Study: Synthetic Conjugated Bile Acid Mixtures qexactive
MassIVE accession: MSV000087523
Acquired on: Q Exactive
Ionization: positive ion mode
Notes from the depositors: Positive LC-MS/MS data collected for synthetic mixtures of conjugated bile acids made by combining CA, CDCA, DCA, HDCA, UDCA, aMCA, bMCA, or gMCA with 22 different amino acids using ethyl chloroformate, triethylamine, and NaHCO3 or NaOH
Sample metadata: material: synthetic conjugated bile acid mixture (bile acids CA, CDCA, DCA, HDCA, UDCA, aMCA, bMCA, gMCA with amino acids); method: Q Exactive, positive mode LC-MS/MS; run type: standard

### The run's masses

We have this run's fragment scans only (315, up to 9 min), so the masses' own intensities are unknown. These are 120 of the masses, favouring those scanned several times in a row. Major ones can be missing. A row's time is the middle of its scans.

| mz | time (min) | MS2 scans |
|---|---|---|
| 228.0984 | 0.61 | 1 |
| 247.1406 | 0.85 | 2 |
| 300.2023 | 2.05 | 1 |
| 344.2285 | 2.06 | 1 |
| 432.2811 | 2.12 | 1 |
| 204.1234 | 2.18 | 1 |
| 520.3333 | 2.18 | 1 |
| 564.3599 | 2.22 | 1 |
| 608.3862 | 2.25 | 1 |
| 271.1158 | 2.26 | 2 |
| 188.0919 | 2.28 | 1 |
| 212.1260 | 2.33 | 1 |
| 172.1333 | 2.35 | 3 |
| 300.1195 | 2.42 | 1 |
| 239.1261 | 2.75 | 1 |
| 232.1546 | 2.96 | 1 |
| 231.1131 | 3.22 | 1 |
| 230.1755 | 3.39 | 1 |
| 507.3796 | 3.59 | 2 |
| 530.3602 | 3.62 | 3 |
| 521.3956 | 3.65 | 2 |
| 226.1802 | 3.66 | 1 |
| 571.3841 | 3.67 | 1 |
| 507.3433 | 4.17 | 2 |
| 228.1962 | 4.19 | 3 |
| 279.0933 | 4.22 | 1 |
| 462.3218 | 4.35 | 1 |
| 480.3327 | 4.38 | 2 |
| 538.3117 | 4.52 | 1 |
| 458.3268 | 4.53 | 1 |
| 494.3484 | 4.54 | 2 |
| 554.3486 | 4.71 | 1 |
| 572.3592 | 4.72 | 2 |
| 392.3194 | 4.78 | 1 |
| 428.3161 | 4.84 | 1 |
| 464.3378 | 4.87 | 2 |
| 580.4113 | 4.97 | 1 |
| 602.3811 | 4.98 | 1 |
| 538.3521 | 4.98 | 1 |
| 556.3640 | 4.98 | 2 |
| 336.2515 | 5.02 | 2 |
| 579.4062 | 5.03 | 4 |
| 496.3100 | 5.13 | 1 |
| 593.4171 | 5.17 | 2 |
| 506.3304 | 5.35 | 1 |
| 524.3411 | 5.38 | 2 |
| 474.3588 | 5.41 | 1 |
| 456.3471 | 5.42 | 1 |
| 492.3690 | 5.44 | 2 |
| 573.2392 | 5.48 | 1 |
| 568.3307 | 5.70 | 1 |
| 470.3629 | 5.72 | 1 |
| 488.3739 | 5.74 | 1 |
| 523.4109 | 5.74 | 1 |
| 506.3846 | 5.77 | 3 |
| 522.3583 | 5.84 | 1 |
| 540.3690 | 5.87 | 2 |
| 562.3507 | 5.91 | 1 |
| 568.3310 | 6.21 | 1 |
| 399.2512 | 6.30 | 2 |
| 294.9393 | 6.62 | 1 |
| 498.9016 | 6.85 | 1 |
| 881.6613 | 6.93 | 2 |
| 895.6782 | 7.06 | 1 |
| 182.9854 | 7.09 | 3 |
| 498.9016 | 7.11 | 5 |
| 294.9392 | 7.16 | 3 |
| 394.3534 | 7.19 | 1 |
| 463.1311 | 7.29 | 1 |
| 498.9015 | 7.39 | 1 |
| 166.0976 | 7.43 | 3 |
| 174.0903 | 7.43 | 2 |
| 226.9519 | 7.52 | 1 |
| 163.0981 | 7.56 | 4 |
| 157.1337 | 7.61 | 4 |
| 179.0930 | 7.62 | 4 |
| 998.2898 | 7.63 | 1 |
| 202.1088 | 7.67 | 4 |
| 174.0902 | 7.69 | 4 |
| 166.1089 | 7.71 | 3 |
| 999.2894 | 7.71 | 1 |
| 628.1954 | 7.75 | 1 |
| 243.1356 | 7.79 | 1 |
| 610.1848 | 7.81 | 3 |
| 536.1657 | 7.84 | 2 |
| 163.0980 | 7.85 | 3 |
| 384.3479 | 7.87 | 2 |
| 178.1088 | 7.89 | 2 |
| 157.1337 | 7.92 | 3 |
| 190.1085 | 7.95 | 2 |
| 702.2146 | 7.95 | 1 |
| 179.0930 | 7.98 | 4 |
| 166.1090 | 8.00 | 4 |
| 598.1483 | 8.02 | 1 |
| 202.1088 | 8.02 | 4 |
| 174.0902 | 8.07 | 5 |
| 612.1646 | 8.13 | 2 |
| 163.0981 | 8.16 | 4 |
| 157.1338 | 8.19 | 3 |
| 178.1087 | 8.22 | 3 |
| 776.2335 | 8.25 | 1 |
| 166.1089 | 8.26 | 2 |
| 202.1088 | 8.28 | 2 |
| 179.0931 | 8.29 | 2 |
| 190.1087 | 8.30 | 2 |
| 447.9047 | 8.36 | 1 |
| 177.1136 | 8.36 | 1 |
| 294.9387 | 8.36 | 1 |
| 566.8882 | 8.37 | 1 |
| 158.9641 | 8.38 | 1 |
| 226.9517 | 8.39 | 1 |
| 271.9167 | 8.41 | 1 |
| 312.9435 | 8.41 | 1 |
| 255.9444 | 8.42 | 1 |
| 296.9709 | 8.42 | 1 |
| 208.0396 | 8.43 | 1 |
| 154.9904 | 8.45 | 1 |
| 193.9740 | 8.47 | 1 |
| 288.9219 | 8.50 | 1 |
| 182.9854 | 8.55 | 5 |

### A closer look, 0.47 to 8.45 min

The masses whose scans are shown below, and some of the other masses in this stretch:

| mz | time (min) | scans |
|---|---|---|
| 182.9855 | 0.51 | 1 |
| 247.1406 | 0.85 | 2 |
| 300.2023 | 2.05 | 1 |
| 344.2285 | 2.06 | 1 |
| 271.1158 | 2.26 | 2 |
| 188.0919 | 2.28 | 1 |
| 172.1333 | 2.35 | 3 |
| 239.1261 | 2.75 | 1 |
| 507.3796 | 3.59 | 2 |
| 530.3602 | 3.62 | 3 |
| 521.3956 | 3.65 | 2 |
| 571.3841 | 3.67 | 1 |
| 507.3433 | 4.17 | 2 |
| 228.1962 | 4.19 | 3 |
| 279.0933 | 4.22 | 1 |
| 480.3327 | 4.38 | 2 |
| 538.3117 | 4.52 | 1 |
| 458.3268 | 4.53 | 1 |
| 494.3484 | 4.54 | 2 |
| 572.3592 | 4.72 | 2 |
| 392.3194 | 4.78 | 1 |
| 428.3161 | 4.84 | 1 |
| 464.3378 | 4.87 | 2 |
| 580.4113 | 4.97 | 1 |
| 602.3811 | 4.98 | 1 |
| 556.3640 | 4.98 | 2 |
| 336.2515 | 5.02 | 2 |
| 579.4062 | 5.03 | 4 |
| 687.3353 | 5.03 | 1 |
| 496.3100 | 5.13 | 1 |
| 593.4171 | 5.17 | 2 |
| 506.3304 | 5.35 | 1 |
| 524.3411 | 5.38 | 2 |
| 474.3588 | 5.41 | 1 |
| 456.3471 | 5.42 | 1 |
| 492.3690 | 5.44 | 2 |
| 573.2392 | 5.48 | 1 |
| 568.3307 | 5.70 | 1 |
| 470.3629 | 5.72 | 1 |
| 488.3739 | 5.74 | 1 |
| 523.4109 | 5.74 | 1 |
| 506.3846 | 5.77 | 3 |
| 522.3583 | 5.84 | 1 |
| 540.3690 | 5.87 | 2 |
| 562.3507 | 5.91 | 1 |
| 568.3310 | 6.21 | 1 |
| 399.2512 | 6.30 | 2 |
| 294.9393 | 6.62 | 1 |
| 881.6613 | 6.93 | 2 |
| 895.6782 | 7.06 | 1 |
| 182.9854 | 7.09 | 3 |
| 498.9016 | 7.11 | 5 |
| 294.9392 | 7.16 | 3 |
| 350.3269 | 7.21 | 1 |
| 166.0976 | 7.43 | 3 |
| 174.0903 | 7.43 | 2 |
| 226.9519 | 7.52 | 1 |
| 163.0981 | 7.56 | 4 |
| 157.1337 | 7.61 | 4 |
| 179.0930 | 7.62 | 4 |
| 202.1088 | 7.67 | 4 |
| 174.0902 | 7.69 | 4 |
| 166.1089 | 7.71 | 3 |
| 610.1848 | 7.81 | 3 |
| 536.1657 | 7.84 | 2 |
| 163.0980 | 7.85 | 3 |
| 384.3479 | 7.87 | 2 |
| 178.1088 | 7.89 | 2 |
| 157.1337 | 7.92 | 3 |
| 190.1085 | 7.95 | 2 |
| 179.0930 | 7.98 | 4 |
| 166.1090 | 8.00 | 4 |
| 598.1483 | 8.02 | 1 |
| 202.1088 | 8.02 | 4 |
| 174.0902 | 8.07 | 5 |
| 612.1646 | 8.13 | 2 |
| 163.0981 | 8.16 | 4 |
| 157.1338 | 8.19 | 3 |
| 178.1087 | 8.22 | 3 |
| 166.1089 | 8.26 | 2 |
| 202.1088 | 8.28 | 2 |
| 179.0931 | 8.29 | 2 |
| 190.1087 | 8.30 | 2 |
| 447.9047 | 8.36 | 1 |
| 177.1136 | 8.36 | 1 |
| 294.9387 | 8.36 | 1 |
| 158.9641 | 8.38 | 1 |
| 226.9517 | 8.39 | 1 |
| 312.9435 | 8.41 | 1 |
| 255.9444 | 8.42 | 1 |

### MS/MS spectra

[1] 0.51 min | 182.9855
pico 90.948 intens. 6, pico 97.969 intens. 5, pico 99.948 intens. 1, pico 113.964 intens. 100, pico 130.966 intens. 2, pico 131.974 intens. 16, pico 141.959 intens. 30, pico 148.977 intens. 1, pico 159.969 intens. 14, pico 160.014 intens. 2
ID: Likely inorganic or metal-containing ion.

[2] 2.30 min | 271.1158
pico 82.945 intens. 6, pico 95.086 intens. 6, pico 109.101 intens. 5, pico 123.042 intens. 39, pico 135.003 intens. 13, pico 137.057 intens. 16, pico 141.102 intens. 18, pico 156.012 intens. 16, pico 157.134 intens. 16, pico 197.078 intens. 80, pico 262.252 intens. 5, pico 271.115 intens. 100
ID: Best ion formula, uncertain: C11H20NaO6+.
Annotated peaks:
m/z 271.115 C11H20NaO6+ precursor
m/z 197.078 C8H14NaO4+ (loss of C3H6O2)
m/z 137.057 C6H10NaO2+
m/z 123.042 C5H8NaO2+
m/z 109.101 C8H13+
m/z 95.086 C7H11+

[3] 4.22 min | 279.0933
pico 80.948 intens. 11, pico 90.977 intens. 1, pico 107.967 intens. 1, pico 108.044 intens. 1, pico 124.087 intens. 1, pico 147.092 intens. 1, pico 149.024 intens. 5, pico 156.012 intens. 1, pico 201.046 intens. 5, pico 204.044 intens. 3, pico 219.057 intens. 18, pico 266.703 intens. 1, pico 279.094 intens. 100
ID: Ion formula C18H16OP+; adduct and structure open.

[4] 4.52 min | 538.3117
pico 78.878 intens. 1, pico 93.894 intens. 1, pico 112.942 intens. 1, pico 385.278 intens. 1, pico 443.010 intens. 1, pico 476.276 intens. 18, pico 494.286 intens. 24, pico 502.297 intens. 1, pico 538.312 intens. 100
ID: Tentative formulas, best first: C29H49NO4PS+ 0.85. The first would be C29H48NO4PS as [M+H]+.

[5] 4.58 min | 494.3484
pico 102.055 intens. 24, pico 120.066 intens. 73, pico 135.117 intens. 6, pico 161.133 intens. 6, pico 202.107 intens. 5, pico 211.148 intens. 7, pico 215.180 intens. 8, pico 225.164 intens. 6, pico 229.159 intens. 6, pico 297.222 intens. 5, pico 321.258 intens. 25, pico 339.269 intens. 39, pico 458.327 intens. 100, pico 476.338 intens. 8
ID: [M+H]+ of Thr-DCA (C28H47NO6); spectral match. CC12CCC(O)CC1CCC1C2CC(O)C2(C)C(C(C)CCC(=O)NC(C(=O)O)C(C)O)CCC12 The spectrum does not separate it from Thr-HDCA (CC(O)C(NC(=O)CCC(C)C1CCC2C3CC(O)C4CC(O)CCC4(C)C3CCC12C)C(=O)O).
Annotated peaks:
m/z 476.338 C28H46NO5+ (loss of H2O)
m/z 458.327 C28H44NO4+ (loss of 2 H2O)
m/z 229.159 C16H21O+
m/z 225.164 C17H21+
m/z 215.180 C16H23+
m/z 211.148 C16H19+
m/z 202.107 C9H16NO4+
m/z 161.133 C12H17+
m/z 135.117 C10H15+
m/z 120.066 C4H10NO3+
m/z 102.055 C4H8NO2+

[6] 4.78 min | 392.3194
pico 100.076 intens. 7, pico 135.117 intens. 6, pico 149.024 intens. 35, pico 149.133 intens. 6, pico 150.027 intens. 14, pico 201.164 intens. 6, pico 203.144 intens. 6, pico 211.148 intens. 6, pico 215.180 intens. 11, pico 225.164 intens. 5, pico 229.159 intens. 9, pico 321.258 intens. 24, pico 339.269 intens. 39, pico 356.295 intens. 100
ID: Low-mass fragments fit 149.133 C11H17+, 135.117 C10H15+, 100.076 C5H10NO+.

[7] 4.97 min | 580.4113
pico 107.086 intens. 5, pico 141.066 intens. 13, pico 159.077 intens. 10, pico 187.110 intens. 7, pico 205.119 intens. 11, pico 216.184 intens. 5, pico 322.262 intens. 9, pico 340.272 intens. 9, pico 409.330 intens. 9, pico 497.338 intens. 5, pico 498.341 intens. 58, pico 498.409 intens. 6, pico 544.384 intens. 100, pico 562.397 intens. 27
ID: Low-mass fragments fit 159.077 C6H11N2O3+, 141.066 C6H9N2O2+.

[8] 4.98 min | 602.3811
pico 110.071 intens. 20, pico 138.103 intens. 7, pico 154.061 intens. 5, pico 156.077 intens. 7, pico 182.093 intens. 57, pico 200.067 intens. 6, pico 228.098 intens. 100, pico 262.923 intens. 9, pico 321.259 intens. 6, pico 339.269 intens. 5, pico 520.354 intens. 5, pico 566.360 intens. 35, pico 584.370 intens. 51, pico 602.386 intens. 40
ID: Best ion formula, uncertain: C33H52N3O7+.
Annotated peaks:
m/z 602.386 C33H52N3O7+ precursor
m/z 584.370 C33H50N3O6+ (loss of H2O)
m/z 566.360 C33H48N3O5+ (loss of 2 H2O)
m/z 520.354 C32H46N3O3+
m/z 339.269 C24H35O+
m/z 228.098 C9H14N3O4+
m/z 200.067 C7H10N3O4+
m/z 182.093 C8H12N3O2+
m/z 156.077 C6H10N3O2+
m/z 154.061 C6H8N3O2+
m/z 138.103 C7H12N3+
m/z 110.071 C5H8N3+

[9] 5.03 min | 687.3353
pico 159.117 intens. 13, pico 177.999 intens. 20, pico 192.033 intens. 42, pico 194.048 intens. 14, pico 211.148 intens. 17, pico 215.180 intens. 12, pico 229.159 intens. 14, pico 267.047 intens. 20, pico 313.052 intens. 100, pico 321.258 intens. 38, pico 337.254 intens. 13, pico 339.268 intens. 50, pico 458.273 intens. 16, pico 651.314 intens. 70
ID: Neutral losses: 2 H2O to 651.314. Low-mass fragments fit 159.117 C12H15+.

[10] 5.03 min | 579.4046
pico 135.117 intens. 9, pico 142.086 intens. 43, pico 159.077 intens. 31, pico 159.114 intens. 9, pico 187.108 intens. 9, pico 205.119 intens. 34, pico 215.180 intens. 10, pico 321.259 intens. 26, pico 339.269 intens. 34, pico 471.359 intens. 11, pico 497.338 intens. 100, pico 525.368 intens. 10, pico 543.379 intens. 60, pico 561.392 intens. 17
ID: Low-mass fragments fit 159.077 C6H11N2O3+, 142.086 C7H12NO2+, 135.117 C10H15+.

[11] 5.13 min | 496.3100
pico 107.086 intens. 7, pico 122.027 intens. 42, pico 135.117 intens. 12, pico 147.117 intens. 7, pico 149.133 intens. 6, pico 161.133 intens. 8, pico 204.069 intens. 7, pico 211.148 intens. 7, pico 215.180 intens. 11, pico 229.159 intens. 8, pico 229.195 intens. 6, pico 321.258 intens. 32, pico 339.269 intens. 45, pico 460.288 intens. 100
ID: Tentatively Cys-UDCA, CC(CCC(=O)NC(CS)C(=O)O)C1CCC2C3C(O)CC4CC(O)CCC4(C)C3CCC12C or a related isomer (C27H45NO5S, [M+H]+). Likely class: Steroids and steroid derivatives.
Annotated peaks:
m/z 460.288 C27H42NO3S+ (loss of 2 H2O)
m/z 339.269 C24H35O+
m/z 321.258 C24H33+
m/z 229.195 C17H25+
m/z 229.159 C16H21O+
m/z 215.180 C16H23+
m/z 211.148 C16H19+
m/z 204.069 C8H14NO3S+
m/z 161.133 C12H17+
m/z 149.133 C11H17+
m/z 147.117 C11H15+
m/z 135.117 C10H15+
m/z 122.027 C3H8NO2S+
m/z 107.086 C8H11+

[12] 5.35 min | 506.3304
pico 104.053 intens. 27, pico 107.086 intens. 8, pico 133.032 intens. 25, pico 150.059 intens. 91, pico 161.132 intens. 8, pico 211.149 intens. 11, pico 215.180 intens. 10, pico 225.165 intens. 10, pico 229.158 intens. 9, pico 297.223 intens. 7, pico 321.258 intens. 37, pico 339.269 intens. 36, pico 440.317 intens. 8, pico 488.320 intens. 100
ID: Ion formula C29H48NO4S+; adduct and structure open. Likely class: Steroids and steroid derivatives.
Annotated peaks:
m/z 488.320 C29H46NO3S+ (loss of H2O)
m/z 440.317 C28H42NO3+
m/z 339.269 C24H35O+
m/z 321.258 C24H33+
m/z 297.223 C21H29O+
m/z 229.158 C16H21O+
m/z 225.165 C17H21+
m/z 215.180 C16H23+
m/z 211.149 C16H19+
m/z 161.132 C12H17+
m/z 150.059 C5H12NO2S+
m/z 133.032 C5H9O2S+
m/z 107.086 C8H11+
m/z 104.053 C4H10NS+

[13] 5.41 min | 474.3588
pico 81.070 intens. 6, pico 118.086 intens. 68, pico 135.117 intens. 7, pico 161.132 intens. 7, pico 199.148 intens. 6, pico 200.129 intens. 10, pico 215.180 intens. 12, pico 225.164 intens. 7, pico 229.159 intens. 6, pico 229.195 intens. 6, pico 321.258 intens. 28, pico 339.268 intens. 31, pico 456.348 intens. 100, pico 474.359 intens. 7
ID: Likely Val-UDCA, CC(C)C(NC(=O)CCC(C)C1CCC2C3C(O)CC4CC(O)CCC4(C)C3CCC12C)C(=O)O or a close isomer (C29H49NO5, [M+H-H2O]+).
Annotated peaks:
m/z 474.359 C29H48NO4+ precursor
m/z 456.348 C29H46NO3+ (loss of H2O)
m/z 339.268 C24H35O+
m/z 229.195 C17H25+
m/z 229.159 C16H21O+
m/z 225.164 C17H21+
m/z 215.180 C16H23+
m/z 200.129 C10H18NO3+
m/z 199.148 C15H19+
m/z 161.132 C12H17+
m/z 135.117 C10H15+
m/z 118.086 C5H12NO2+
m/z 81.070 C6H9+

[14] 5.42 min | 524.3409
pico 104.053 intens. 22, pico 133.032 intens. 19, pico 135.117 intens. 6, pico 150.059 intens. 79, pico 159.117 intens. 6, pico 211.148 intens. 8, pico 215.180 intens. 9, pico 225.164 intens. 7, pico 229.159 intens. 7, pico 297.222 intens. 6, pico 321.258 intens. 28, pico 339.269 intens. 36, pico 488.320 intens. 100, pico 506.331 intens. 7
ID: Putatively Met-DCA (C29H49NO5S, [M+H]+): CSCCC(NC(=O)CCC(C)C1CCC2C3CCC4CC(O)CCC4(C)C3CC(O)C12C)C(=O)O Ambiguous: Met-CDCA (CSCCC(NC(=O)CCC(C)C1CCC2C3C(O)CC4CC(O)CCC4(C)C3CCC12C)C(=O)O) fits too.
Annotated peaks:
m/z 506.331 C29H48NO4S+ (loss of H2O)
m/z 488.320 C29H46NO3S+ (loss of 2 H2O)
m/z 339.269 C24H35O+
m/z 297.222 C21H29O+
m/z 229.159 C16H21O+
m/z 225.164 C17H21+
m/z 215.180 C16H23+
m/z 211.148 C16H19+
m/z 159.117 C12H15+
m/z 150.059 C5H12NO2S+
m/z 135.117 C10H15+
m/z 133.032 C5H9O2S+
m/z 104.053 C4H10NS+

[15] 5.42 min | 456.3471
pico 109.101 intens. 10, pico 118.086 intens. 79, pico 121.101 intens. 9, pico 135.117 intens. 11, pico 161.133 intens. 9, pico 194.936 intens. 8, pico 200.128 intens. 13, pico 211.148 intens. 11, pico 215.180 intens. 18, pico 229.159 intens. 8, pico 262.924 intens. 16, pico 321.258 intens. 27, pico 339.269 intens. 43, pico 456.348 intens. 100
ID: Comes out with scan 13, and the two masses fit one molecule, C29H49NO5, as [M+H-H2O]+ there and [M+H-2H2O]+ here. The ion is then C29H46NO3+.
Annotated peaks:
m/z 456.348 C29H46NO3+ precursor
m/z 339.269 C24H35O+
m/z 321.258 C24H33+
m/z 229.159 C16H21O+
m/z 215.180 C16H23+
m/z 211.148 C16H19+
m/z 200.128 C10H18NO3+
m/z 161.133 C12H17+
m/z 135.117 C10H15+
m/z 121.101 C9H13+
m/z 118.086 C5H12NO2+
m/z 109.101 C8H13+

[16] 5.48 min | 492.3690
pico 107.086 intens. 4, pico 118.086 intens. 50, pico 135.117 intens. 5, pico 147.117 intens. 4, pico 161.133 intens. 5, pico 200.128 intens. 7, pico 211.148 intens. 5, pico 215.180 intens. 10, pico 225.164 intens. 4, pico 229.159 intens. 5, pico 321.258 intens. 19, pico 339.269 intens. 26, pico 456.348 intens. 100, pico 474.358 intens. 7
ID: Elutes with scan 13, and together they fit one molecule, C29H49NO5, as [M+H-H2O]+ there and [M+H]+ here. [M+H]+ of C29H49NO5: Val-UDCA, CC(C)C(NC(=O)CCC(C)C1CCC2C3C(O)CC4CC(O)CCC4(C)C3CCC12C)C(=O)O, or an isomer much like it.
Annotated peaks:
m/z 474.358 C29H48NO4+ (loss of H2O)
m/z 456.348 C29H46NO3+ (loss of 2 H2O)
m/z 229.159 C16H21O+
m/z 225.164 C17H21+
m/z 215.180 C16H23+
m/z 211.148 C16H19+
m/z 200.128 C10H18NO3+
m/z 161.133 C12H17+
m/z 135.117 C10H15+
m/z 118.086 C5H12NO2+
m/z 107.086 C8H11+

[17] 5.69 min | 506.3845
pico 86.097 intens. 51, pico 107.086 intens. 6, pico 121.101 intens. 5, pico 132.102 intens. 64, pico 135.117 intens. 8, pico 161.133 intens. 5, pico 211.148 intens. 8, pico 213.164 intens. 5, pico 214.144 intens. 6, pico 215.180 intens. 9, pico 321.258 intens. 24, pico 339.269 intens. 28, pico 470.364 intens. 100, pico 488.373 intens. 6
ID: Likely formula C30H51NO5 ([M+H]+, ion C30H52NO5+). Likely class: Steroids and steroid derivatives.
Structure candidates for C30H51NO5 [M+H]+, most likely first:
leucinodeoxycholic acid, CC(C)CC(NC(=O)CCC(C)C1CCC2C3CCC4CC(O)CCC4(C)C3CC(O)C12C)C(=O)O 0.49
Ile-DCA, CCC(C)C(NC(=O)CCC(C)C1CCC2C3CCC4CC(O)CCC4(C)C3CC(O)C12C)C(=O)O 0.11
Leucine conjugated chenodeoxycholic acid, CC(C)CC(NC(=O)CCC(C)C1CCC2C3C(O)CC4CC(O)CCC4(C)C3CCC12C)C(=O)O 0.03
other 0.37
Annotated peaks:
m/z 488.373 C30H50NO4+ (loss of H2O)
m/z 470.364 C30H48NO3+ (loss of 2 H2O)
m/z 215.180 C16H23+
m/z 214.144 C11H20NO3+
m/z 213.164 C16H21+
m/z 211.148 C16H19+
m/z 161.133 C12H17+
m/z 135.117 C10H15+
m/z 132.102 C6H14NO2+
m/z 121.101 C9H13+
m/z 107.086 C8H11+
m/z 86.097 C5H12N+

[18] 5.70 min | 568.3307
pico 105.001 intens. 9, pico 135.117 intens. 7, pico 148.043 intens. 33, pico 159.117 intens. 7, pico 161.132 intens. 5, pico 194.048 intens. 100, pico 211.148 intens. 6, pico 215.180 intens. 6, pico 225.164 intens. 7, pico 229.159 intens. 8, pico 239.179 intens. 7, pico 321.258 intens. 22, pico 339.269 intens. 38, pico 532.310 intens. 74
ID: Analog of Met-HDCA (CSCCC(NC(=O)CCC(C)C1CCC2C3CC(O)C4CC(O)CCC4(C)C3CCC12C)C(=O)O); mass difference +43.9898, +CO2. So [M+H]+ of C30H49NO7S. Most simply a carboxyl group added, position undetermined. The link is tentative.
Annotated peaks:
m/z 532.310 C30H46NO5S+ (loss of 2 H2O)
m/z 339.269 C24H35O+
m/z 321.258 C24H33+
m/z 239.179 C18H23+
m/z 229.159 C16H21O+
m/z 225.164 C17H21+
m/z 215.180 C16H23+
m/z 211.148 C16H19+
m/z 194.048 C6H12NO4S+
m/z 161.132 C12H17+
m/z 159.117 C12H15+
m/z 148.043 C5H10NO2S+
m/z 135.117 C10H15+

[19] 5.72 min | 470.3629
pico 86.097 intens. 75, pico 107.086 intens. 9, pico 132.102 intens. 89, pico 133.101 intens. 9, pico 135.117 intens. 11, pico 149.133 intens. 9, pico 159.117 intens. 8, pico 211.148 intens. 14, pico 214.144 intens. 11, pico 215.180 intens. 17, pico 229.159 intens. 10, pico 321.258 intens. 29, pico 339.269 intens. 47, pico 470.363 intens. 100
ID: Elutes with scan 17, and the two masses fit one molecule, C30H51NO5, as [M+H]+ there and [M+H-2H2O]+ here. The ion is then C30H48NO3+.
Annotated peaks:
m/z 470.363 C30H48NO3+ precursor
m/z 339.269 C24H35O+
m/z 321.258 C24H33+
m/z 229.159 C16H21O+
m/z 215.180 C16H23+
m/z 214.144 C11H20NO3+
m/z 211.148 C16H19+
m/z 159.117 C12H15+
m/z 149.133 C11H17+
m/z 135.117 C10H15+
m/z 133.101 C10H13+
m/z 132.102 C6H14NO2+
m/z 107.086 C8H11+
m/z 86.097 C5H12N+

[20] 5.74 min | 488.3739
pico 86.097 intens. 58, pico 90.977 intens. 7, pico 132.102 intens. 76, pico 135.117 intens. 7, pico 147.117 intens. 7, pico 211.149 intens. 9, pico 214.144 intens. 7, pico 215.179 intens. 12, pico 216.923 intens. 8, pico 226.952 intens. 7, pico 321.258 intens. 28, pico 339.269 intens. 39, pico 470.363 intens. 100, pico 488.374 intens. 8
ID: Comes out with scan 17, and the two masses fit one molecule, C30H51NO5, as [M+H]+ there and [M+H-H2O]+ here. The ion is then C30H50NO4+.
Annotated peaks:
m/z 488.374 C30H50NO4+ precursor
m/z 470.363 C30H48NO3+ (loss of H2O)
m/z 339.269 C24H35O+
m/z 215.179 C16H23+
m/z 214.144 C11H20NO3+
m/z 211.149 C16H19+
m/z 147.117 C11H15+
m/z 135.117 C10H15+
m/z 132.102 C6H14NO2+
m/z 86.097 C5H12N+

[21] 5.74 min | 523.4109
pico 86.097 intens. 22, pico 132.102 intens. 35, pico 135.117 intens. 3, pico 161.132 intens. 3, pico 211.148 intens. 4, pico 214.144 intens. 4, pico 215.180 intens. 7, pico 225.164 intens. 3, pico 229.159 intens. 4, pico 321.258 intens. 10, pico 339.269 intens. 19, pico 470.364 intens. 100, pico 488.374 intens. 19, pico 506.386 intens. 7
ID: Elutes with scan 17, and the two masses fit one molecule, C30H51NO5, as [M+H]+ there and [M+NH4]+ here. That would make the ion C30H55N2O5+.
Annotated peaks:
m/z 506.386 C30H52NO5+ (loss of NH3)
m/z 488.374 C30H50NO4+ (loss of H2O + NH3)
m/z 470.364 C30H48NO3+ (loss of 2 H2O + NH3)
m/z 229.159 C16H21O+
m/z 225.164 C17H21+
m/z 215.180 C16H23+
m/z 214.144 C11H20NO3+
m/z 211.148 C16H19+
m/z 161.132 C12H17+
m/z 135.117 C10H15+
m/z 132.102 C6H14NO2+
m/z 86.097 C5H12N+

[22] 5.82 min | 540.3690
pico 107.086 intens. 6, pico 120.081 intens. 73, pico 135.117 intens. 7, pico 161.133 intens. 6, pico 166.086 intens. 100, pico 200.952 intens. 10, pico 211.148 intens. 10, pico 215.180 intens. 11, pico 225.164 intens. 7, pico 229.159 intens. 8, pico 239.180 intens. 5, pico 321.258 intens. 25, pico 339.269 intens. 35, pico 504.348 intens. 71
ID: Putatively Phe-DCA (C33H49NO5, [M+H]+): CC(CCC(=O)NC(Cc1ccccc1)C(=O)O)C1CCC2C3CCC4CC(O)CCC4(C)C3CC(O)C12C Ambiguous: Phenylalanine conjugated chenodeoxycholic acid (CC(CCC(=O)NC(Cc1ccccc1)C(=O)O)C1CCC2C3C(O)CC4CC(O)CCC4(C)C3CCC12C) fits too.
Annotated peaks:
m/z 504.348 C33H46NO3+ (loss of 2 H2O)
m/z 339.269 C24H35O+
m/z 321.258 C24H33+
m/z 239.180 C18H23+
m/z 229.159 C16H21O+
m/z 225.164 C17H21+
m/z 215.180 C16H23+
m/z 211.148 C16H19+
m/z 166.086 C9H12NO2+
m/z 161.133 C12H17+
m/z 135.117 C10H15+
m/z 120.081 C8H10N+
m/z 107.086 C8H11+

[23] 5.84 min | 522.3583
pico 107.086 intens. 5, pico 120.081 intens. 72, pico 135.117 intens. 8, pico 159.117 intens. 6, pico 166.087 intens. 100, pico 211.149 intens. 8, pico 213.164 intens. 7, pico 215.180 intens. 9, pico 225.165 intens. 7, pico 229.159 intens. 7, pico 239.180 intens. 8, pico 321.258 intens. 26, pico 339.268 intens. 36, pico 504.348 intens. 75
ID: Elutes with scan 22, and together they fit one molecule, C33H49NO5, as [M+H]+ there and [M+H-H2O]+ here. That would make the ion C33H48NO4+.
Structure candidates, most likely first:
Phe-DCA, CC(CCC(=O)NC(Cc1ccccc1)C(=O)O)C1CCC2C3CCC4CC(O)CCC4(C)C3CC(O)C12C as [M+H-H2O]+ 0.10
CC(CCC(=O)NC(Cc1ccccc1)C(=O)O)C1CCC2C3CC=C4CC(O)CCC4(C)C3CCC12C as [M+H]+ 0.09
Phenylalanine conjugated chenodeoxycholic acid, CC(CCC(=O)NC(Cc1ccccc1)C(=O)O)C1CCC2C3C(O)CC4CC(O)CCC4(C)C3CCC12C as [M+H-H2O]+ 0.05
other 0.76
Annotated peaks:
m/z 504.348 C33H46NO3+ (loss of H2O)
m/z 339.268 C24H35O+
m/z 321.258 C24H33+
m/z 239.180 C18H23+
m/z 229.159 C16H21O+
m/z 225.165 C17H21+
m/z 215.180 C16H23+
m/z 213.164 C16H21+
m/z 211.149 C16H19+
m/z 166.087 C9H12NO2+
m/z 159.117 C12H15+
m/z 135.117 C10H15+
m/z 120.081 C8H10N+
m/z 107.086 C8H11+

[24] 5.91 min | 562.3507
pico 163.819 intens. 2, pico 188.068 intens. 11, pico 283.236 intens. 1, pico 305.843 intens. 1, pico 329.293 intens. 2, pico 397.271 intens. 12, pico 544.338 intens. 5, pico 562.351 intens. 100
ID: Appears at about the same time as scan 22, and the two masses fit one molecule, C33H49NO5, as [M+H]+ there and [M+Na]+ here. [M+Na]+ of C33H49NO5: Phe-DCA, CC(CCC(=O)NC(Cc1ccccc1)C(=O)O)C1CCC2C3CCC4CC(O)CCC4(C)C3CC(O)C12C, or an isomer much like it. Likely class: Steroids and steroid derivatives.
Structure candidates for C33H49NO5 [M+Na]+, most likely first:
Phe-DCA, CC(CCC(=O)NC(Cc1ccccc1)C(=O)O)C1CCC2C3CCC4CC(O)CCC4(C)C3CC(O)C12C 0.47
Phenylalanine conjugated chenodeoxycholic acid, CC(CCC(=O)NC(Cc1ccccc1)C(=O)O)C1CCC2C3C(O)CC4CC(O)CCC4(C)C3CCC12C 0.06
CC(CCC(=O)NC(Cc1ccccc1)C(=O)O)C1CCC2C3C(O)CC4CCCCC4(C)C3CC(O)C12C (in silico) 0.04
other 0.43
Annotated peaks:
m/z 562.351 C33H49NNaO5+ precursor
m/z 397.271 C24H38NaO3+
m/z 188.068 C9H11NNaO2+

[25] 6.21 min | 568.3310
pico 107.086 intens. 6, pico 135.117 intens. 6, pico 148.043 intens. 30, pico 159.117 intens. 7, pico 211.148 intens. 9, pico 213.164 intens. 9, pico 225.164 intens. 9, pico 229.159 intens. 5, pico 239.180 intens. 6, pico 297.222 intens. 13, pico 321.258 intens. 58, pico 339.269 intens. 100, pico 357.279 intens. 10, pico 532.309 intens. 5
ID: Best ion formula, uncertain: C30H50NO7S+.
Annotated peaks:
m/z 532.309 C30H46NO5S+ (loss of 2 H2O)
m/z 357.279 C24H37O2+
m/z 339.269 C24H35O+
m/z 321.258 C24H33+
m/z 297.222 C21H29O+
m/z 239.180 C18H23+
m/z 229.159 C16H21O+
m/z 225.164 C17H21+
m/z 213.164 C16H21+
m/z 211.148 C16H19+
m/z 159.117 C12H15+
m/z 148.043 C5H10NO2S+
m/z 135.117 C10H15+
m/z 107.086 C8H11+

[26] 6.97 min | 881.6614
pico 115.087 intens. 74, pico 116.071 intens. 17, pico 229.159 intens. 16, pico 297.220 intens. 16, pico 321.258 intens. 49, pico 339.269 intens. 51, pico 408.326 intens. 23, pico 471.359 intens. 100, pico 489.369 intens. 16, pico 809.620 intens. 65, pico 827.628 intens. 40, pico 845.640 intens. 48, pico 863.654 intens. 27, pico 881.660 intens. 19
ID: Likely formula C53H88N2O8 ([M+H]+, ion C53H89N2O8+).
Structure candidates for C53H88N2O8 [M+H]+, most likely first:
CC(CCC(=O)NCCCC(NC(=O)CCC(C)C1CCC2C3CCC4CC(O)CCC4(C)C3CC(O)C12C)C(=O)O)C1CCC2C3CCC4CC(O)CCC4(C)C3CC(O)C12C (in silico) 0.14
CC(CCC(=O)NCCCC(NC(=O)CCC(C)C1CCC2C3C(O)CC4CC(O)CCC4(C)C3CCC12C)C(=O)O)C1CCC2C3C(O)CC4CC(O)CCC4(C)C3CCC12C (in silico) 0.08
other 0.78
Annotated peaks:
m/z 881.660 C53H89N2O8+ precursor
m/z 863.654 C53H87N2O7+ (loss of H2O)
m/z 845.640 C53H85N2O6+ (loss of 2 H2O)
m/z 809.620 C53H81N2O4+
m/z 489.369 C29H49N2O4+
m/z 471.359 C29H47N2O3+
m/z 408.326 C28H42NO+
m/z 339.269 C24H35O+
m/z 321.258 C24H33+
m/z 229.159 C16H21O+
m/z 116.071 C5H10NO2+
m/z 115.087 C5H11N2O+

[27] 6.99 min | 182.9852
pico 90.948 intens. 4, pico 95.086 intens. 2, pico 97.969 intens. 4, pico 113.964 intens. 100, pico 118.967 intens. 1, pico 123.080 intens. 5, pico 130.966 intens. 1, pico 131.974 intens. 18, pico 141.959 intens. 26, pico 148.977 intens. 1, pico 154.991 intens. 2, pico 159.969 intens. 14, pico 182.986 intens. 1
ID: Likely inorganic or metal-containing ion.

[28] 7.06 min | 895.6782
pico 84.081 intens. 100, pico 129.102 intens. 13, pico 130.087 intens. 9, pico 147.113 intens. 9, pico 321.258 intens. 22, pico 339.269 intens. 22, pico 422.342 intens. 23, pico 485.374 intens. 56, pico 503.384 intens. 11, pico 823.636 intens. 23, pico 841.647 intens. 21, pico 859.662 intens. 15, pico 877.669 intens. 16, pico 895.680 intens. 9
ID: Likely formula C54H90N2O8 ([M+H]+, ion C54H91N2O8+). Likely class: Steroids and steroid derivatives.
Structure candidates for C54H90N2O8 [M+H]+, most likely first:
CC(CCC(=O)NCCCCC(NC(=O)CCC(C)C1CCC2C3CCC4CC(O)CCC4(C)C3CC(O)C12C)C(=O)O)C1CCC2C3CCC4CC(O)CCC4(C)C3CC(O)C12C 0.40
other 0.60
Annotated peaks:
m/z 895.680 C54H91N2O8+ precursor
m/z 877.669 C54H89N2O7+ (loss of H2O)
m/z 841.647 C54H85N2O5+ (loss of 3 H2O)
m/z 823.636 C54H83N2O4+
m/z 503.384 C30H51N2O4+
m/z 485.374 C30H49N2O3+
m/z 422.342 C29H44NO+
m/z 339.269 C24H35O+
m/z 321.258 C24H33+
m/z 147.113 C6H15N2O2+
m/z 130.087 C6H12NO2+
m/z 129.102 C6H13N2O+
m/z 84.081 C5H10N+

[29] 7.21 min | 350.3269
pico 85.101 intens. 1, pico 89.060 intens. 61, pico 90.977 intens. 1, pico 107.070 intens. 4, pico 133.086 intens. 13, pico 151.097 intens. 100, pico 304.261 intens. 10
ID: Tentatively 2-[2-(2-tridecoxyethoxy)ethoxy]ethanol, CCCCCCCCCCCCCOCCOCCOCCO or a related isomer (C19H40O4, [M+NH4]+). Likely class: Organooxygen compounds.
Annotated peaks:
m/z 151.097 C6H15O4+
m/z 107.070 C4H11O3+

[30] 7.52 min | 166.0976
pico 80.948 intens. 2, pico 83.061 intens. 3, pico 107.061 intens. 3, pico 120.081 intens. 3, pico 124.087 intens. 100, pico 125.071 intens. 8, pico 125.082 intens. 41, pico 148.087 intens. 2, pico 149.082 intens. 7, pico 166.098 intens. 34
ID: Likely formula C8H11N3O ([M+H]+, ion C8H12N3O+).
Structure candidates for C8H11N3O [M+H]+, most likely first:
N-(2,5-dimethylpyrimidin-4-yl)acetamide, CC(=O)Nc1nc(C)ncc1C (in silico) 0.09
CC(=O)Nc1cnc(C)nc1C (in silico) 0.04
CC(=O)Nc1nc(C)cnc1C (in silico) 0.04
other 0.83
Annotated peaks:
m/z 166.098 C8H12N3O+ precursor
m/z 125.071 C6H9N2O+ (loss of C2H3N)
m/z 124.087 C6H10N3+ (loss of C2H2O)

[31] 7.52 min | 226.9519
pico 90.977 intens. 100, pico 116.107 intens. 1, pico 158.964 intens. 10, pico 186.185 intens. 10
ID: Likely salt cluster ion.

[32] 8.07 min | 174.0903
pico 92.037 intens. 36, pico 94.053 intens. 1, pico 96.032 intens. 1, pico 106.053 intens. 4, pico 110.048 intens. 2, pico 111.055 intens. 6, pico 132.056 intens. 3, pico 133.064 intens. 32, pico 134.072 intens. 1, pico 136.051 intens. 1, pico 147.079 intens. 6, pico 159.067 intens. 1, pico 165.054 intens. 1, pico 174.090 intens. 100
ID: Neutral losses: HCN to 147.079. Low-mass fragments fit 132.056 C7H6N3+.

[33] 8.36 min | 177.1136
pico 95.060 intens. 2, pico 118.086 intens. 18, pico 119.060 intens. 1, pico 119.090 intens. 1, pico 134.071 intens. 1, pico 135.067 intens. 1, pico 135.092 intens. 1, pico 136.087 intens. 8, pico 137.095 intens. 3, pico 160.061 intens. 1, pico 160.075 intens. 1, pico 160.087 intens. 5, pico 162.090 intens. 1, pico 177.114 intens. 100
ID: Ion formula C9H13N4+; adduct and structure open.

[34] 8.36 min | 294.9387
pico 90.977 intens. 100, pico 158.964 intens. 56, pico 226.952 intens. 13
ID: Likely salt cluster ion.

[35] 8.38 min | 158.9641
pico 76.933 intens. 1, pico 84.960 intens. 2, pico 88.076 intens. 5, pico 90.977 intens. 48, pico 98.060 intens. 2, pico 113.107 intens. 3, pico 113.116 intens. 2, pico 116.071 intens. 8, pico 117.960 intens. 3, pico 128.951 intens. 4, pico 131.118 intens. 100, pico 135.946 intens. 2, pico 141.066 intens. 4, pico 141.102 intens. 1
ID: No confident match or formula.

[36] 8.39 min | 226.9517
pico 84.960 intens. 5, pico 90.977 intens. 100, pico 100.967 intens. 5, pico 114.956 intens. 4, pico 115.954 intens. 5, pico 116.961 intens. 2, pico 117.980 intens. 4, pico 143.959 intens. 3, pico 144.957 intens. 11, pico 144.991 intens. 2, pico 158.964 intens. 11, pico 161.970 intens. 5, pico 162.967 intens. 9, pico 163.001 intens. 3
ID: Likely salt cluster ion.

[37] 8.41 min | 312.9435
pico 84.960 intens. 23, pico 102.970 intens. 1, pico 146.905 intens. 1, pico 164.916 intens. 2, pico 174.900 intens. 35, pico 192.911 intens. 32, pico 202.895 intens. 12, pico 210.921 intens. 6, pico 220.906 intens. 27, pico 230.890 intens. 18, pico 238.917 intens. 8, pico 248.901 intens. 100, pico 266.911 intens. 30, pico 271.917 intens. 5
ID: Likely inorganic or metal-containing ion.

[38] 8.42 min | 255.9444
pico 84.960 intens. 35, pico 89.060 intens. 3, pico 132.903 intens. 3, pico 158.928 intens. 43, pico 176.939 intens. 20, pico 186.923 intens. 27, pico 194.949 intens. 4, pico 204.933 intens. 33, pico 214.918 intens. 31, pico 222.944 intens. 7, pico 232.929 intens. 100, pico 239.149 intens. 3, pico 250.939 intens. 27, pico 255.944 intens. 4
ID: Likely inorganic or metal-containing ion.

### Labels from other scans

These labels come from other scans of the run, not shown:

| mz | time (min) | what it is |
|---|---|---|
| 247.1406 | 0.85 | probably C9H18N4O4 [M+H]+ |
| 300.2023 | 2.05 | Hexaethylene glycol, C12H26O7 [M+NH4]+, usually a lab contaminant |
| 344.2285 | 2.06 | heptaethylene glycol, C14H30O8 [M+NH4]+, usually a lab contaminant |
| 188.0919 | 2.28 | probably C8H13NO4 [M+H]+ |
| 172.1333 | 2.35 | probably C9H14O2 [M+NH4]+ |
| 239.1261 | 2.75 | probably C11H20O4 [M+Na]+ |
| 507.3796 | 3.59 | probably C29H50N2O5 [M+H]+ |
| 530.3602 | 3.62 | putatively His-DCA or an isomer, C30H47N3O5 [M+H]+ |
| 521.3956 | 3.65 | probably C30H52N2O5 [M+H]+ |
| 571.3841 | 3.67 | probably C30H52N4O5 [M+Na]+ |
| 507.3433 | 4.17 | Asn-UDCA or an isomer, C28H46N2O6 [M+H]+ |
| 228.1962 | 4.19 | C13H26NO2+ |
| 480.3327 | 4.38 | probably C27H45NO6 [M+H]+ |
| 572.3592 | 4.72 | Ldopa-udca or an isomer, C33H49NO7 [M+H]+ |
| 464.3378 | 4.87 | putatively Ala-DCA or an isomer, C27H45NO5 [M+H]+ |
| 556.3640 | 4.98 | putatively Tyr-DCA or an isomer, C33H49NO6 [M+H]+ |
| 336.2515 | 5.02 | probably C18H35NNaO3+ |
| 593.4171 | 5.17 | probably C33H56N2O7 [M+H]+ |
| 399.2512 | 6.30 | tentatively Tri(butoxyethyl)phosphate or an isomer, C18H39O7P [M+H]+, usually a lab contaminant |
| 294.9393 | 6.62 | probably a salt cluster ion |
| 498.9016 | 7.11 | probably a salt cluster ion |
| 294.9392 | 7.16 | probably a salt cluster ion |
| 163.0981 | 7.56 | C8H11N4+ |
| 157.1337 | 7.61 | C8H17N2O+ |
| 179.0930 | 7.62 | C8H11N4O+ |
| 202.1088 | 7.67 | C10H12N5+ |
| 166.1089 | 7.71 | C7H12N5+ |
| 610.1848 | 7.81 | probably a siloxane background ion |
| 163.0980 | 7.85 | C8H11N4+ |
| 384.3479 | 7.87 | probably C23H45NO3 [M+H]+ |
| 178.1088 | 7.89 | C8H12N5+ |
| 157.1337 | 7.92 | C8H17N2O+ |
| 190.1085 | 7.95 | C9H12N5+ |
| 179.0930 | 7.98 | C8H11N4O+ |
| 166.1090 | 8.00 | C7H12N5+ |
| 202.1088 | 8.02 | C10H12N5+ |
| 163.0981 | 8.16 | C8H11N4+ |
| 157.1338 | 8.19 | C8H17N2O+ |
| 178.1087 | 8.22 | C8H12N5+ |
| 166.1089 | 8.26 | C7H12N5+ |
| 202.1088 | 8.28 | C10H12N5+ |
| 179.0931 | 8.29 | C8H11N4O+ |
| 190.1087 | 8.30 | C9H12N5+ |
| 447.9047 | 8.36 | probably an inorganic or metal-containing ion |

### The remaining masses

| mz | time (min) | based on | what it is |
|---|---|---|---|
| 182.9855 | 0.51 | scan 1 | probably an inorganic or metal-containing ion |
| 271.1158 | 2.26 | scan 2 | tentatively C11H20NaO6+ |
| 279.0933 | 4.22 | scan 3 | probably C18H16OP+ |
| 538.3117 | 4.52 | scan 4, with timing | probably [M+2Na-H]+ of the molecule that gives 494.3484 (putatively Thr-DCA or an isomer) |
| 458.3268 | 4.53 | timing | probably [M+H-2H2O]+ of the molecule that gives 494.3484 (putatively Thr-DCA or an isomer) |
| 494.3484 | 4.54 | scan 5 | putatively Thr-DCA or an isomer, C28H47NO6 [M+H]+ |
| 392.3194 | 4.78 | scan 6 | unassigned |
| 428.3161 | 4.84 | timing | probably [M+H-2H2O]+ of the molecule that gives 464.3378 (putatively Ala-DCA or an isomer) |
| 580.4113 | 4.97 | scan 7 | unassigned |
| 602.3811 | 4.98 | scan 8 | tentatively C33H52N3O7+ |
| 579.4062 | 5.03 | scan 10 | unassigned |
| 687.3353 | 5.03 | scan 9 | unassigned |
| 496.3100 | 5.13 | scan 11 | tentatively Cys-UDCA or an isomer, C27H45NO5S [M+H]+ |
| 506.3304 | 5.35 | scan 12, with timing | probably [M+H-H2O]+ of the molecule that gives 524.3411 (putatively Met-DCA or an isomer) |
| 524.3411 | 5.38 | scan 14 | putatively Met-DCA or an isomer, C29H49NO5S [M+H]+ |
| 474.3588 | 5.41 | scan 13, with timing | probably [M+H-H2O]+ of the molecule that gives 492.3690 (Val-UDCA or an isomer) |
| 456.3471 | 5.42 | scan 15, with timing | probably [M+H-2H2O]+ of the molecule that gives 492.3690 (Val-UDCA or an isomer) |
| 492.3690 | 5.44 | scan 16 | Val-UDCA or an isomer, C29H49NO5 [M+H]+ |
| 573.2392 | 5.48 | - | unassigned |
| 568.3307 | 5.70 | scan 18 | probably C30H49NO7S [M+H]+ |
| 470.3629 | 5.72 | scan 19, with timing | probably [M+H-2H2O]+ of the molecule that gives 506.3846 (C30H51NO5) |
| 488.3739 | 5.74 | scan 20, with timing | probably [M+H-H2O]+ of the molecule that gives 506.3846 (C30H51NO5) |
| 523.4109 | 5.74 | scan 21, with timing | probably [M+NH4]+ of the molecule that gives 506.3846 (C30H51NO5) |
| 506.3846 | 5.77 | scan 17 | probably C30H51NO5 [M+H]+ |
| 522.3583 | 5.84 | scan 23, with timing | probably [M+H-H2O]+ of the molecule that gives 540.3690 (putatively Phe-DCA or an isomer) |
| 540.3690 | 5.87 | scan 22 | putatively Phe-DCA or an isomer, C33H49NO5 [M+H]+ |
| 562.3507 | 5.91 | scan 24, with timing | probably [M+Na]+ of the molecule that gives 540.3690 (putatively Phe-DCA or an isomer) |
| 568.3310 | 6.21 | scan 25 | tentatively C30H50NO7S+ |
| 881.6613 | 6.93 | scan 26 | probably C53H88N2O8 [M+H]+ |
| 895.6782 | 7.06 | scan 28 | probably C54H90N2O8 [M+H]+ |
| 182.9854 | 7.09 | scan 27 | probably an inorganic or metal-containing ion |
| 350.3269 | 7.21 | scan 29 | tentatively 2-[2-(2-tridecoxyethoxy)ethoxy]ethanol or an isomer, C19H40O4 [M+NH4]+, usually a lab contaminant |
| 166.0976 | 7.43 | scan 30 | probably C8H11N3O [M+H]+ |
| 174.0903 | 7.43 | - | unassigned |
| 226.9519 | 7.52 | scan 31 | probably a salt cluster ion |
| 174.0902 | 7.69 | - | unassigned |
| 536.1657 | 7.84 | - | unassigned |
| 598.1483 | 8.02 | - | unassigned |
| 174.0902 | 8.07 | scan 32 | unassigned |
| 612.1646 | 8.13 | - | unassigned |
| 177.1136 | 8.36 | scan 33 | probably C9H13N4+ |
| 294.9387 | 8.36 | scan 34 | probably a salt cluster ion |
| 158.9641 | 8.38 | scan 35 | unassigned |
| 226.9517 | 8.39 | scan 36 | probably a salt cluster ion |
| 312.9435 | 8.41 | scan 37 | probably an inorganic or metal-containing ion |
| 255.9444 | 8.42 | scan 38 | probably an inorganic or metal-containing ion |

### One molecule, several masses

- At 4.54 min, 3 masses probably come from one molecule, putatively Thr-DCA or an isomer (C28H47NO6): 494.3484 [M+H]+, 458.3268 [M+H-2H2O]+ and 538.3117 [M+2Na-H]+.
- At 4.87 min, 2 masses probably come from one molecule, putatively Ala-DCA or an isomer (C27H45NO5): 464.3378 [M+H]+ and 428.3161 [M+H-2H2O]+.
- At 5.38 min, 2 masses probably come from one molecule, putatively Met-DCA or an isomer (C29H49NO5S): 524.3411 [M+H]+ and 506.3304 [M+H-H2O]+.
- At 5.44 min, 3 masses probably come from one molecule, Val-UDCA or an isomer (C29H49NO5): 492.3690 [M+H]+, 474.3588 [M+H-H2O]+ and 456.3471 [M+H-2H2O]+.
- At 5.77 min, 4 masses probably come from one molecule, C30H51NO5: 506.3846 [M+H]+, 523.4109 [M+NH4]+, 488.3739 [M+H-H2O]+ and 470.3629 [M+H-2H2O]+.
- At 5.87 min, 3 masses probably come from one molecule, putatively Phe-DCA or an isomer (C33H49NO5): 540.3690 [M+H]+, 562.3507 [M+Na]+ and 522.3583 [M+H-H2O]+.